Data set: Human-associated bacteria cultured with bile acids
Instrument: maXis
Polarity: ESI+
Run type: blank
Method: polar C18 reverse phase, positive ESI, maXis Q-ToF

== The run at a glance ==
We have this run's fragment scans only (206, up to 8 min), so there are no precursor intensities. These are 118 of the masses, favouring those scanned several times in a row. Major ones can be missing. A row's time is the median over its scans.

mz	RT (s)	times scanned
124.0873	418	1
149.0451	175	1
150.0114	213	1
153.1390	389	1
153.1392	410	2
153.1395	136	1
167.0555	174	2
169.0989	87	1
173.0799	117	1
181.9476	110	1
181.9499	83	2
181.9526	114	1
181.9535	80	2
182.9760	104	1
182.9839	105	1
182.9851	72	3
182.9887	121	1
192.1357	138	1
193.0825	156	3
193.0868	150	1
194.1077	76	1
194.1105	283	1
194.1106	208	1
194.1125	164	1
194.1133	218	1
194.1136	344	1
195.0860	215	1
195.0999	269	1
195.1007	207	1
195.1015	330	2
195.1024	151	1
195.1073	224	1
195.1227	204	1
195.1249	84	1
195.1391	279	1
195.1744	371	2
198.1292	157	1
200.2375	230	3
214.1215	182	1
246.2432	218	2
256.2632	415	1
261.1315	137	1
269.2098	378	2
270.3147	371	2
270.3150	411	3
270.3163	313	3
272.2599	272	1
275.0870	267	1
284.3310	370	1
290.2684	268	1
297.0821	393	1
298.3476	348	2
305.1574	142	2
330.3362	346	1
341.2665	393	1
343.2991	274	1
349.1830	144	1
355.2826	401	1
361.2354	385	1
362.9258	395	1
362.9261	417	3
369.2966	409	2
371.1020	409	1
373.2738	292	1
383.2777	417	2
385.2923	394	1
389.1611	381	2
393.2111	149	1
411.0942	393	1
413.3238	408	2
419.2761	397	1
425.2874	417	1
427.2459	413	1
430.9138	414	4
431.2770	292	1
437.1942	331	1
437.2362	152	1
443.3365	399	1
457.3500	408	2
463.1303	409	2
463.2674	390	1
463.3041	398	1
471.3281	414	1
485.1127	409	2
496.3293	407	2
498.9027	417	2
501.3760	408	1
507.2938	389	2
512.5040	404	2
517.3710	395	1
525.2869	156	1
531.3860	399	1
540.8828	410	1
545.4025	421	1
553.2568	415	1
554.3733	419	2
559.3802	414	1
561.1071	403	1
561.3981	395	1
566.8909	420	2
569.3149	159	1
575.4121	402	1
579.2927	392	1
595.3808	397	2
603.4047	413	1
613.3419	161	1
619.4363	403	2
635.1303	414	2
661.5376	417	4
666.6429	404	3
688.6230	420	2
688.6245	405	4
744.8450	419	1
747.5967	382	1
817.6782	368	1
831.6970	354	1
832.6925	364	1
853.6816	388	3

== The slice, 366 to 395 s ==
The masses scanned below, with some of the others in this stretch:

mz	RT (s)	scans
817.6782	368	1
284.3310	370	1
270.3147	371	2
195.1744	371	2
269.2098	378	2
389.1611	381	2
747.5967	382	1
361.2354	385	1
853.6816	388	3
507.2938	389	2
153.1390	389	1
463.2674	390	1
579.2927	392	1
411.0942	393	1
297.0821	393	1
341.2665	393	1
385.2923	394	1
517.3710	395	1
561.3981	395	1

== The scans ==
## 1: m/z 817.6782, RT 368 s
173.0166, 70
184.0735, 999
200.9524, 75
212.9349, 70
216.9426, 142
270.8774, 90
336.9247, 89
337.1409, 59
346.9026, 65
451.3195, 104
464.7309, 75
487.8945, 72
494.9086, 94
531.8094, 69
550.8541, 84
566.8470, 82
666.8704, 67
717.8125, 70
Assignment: Likely the lipid PC O-38:2 (C46H90NO7P, [M+NH4]+). (p = 0.74).
Peaks: 451.3195 C23H48O6P+; 184.0735 C5H15NO4P+

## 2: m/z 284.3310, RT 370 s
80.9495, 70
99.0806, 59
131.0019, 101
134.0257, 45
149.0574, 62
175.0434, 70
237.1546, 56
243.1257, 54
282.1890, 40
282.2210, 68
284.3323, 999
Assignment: Tentative composition C19H42N+.

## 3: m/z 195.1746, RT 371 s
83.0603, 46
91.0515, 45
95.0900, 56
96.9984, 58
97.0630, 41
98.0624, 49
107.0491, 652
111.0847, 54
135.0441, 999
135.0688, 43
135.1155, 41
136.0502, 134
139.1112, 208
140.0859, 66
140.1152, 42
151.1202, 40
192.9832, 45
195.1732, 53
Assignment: Ion C13H23O+, likely [M+H]+ of C13H22O; structure open. Some main peaks are unassigned, so the spectrum may be mixed.

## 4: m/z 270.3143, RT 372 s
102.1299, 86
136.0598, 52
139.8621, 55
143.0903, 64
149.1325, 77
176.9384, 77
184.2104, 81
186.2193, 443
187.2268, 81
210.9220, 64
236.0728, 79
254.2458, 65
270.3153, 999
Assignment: Ion formula C18H40N+; adduct and structure open. A better scan would help confirm this.

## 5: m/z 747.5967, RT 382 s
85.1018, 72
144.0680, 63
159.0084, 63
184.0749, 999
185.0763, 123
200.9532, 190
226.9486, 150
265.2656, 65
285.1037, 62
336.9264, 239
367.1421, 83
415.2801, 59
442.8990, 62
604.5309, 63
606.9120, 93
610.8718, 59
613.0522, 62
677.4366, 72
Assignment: Tentative composition C41H84N2O7P+. A better scan would help confirm this. (p = 0.64).
Peaks: 604.5309 C38H70NO4+; 184.0749 C12H10NO+; 85.1018 C6H13+

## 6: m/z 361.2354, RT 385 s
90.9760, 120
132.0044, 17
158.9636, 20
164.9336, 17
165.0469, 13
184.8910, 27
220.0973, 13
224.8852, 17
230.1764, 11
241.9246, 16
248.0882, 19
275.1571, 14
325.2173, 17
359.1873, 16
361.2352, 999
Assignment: Tentative composition C20H34NaO4+. A better scan would help confirm this.

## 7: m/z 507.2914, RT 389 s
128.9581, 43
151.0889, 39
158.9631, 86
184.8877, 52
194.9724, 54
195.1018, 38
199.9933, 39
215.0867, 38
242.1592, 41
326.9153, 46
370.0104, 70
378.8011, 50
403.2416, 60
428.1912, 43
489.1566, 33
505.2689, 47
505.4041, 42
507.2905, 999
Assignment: Tentative composition C26H44NaO8+. A better scan would help confirm this.

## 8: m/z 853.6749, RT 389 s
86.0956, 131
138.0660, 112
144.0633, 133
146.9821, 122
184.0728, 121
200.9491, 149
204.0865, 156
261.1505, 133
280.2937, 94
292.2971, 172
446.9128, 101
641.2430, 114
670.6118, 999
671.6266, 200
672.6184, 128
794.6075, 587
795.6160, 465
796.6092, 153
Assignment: A weak lead: SM 42:1;O3, C47H95N2O7P, [M+Na]+. A better scan would help confirm this. (p = 0.69).
Peaks: 794.6075 C44H86NNaO7P+ loss of C3H9N; 292.2971 C18H39NNa+; 146.9821 C2H5NaO4P+; 144.0633 C4H11NNaO3+; 86.0956 C5H12N+

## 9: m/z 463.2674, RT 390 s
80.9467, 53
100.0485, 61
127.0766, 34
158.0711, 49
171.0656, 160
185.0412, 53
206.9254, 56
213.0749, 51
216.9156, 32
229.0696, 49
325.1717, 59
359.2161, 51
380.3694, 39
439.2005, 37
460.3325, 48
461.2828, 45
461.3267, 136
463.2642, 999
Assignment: Tentative composition C24H40NaO7+. A better scan would help confirm this.

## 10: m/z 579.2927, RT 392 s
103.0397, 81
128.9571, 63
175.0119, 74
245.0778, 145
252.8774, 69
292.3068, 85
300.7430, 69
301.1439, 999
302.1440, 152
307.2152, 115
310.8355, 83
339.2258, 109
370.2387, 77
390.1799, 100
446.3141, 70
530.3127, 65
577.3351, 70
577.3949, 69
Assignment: Tentative composition C32H44NaO8+. (p = 0.81).
Peaks: 390.1799 C23H27NaO4+•; 301.1439 C18H21O4+; 245.0778 C12H14NaO4+; 103.0397 C4H7O3+

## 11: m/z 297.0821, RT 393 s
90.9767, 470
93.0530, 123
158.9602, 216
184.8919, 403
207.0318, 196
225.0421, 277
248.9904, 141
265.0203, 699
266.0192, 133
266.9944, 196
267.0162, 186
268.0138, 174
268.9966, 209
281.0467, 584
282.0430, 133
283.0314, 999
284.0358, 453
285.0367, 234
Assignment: Reads as siloxane background ion. A better scan would help confirm this. (p = 0.93)

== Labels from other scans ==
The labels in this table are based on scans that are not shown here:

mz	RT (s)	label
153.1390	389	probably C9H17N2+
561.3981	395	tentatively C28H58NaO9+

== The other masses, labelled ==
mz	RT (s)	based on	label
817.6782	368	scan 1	likely PC O-38:2, C46H90NO7P [M+NH4]+
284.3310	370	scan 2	tentatively C19H42N+
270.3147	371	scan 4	probably C18H40N+
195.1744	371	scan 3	probably C13H22O [M+H]+ (the spectrum may be mixed)
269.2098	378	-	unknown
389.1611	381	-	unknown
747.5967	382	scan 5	tentatively C41H84N2O7P+
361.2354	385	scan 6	tentatively C20H34NaO4+
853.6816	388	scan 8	tentatively SM 42:1;O3, C47H95N2O7P [M+Na]+
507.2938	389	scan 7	tentatively C26H44NaO8+
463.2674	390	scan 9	tentatively C24H40NaO7+
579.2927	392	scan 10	tentatively C32H44NaO8+
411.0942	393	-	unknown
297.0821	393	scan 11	probably a siloxane background ion
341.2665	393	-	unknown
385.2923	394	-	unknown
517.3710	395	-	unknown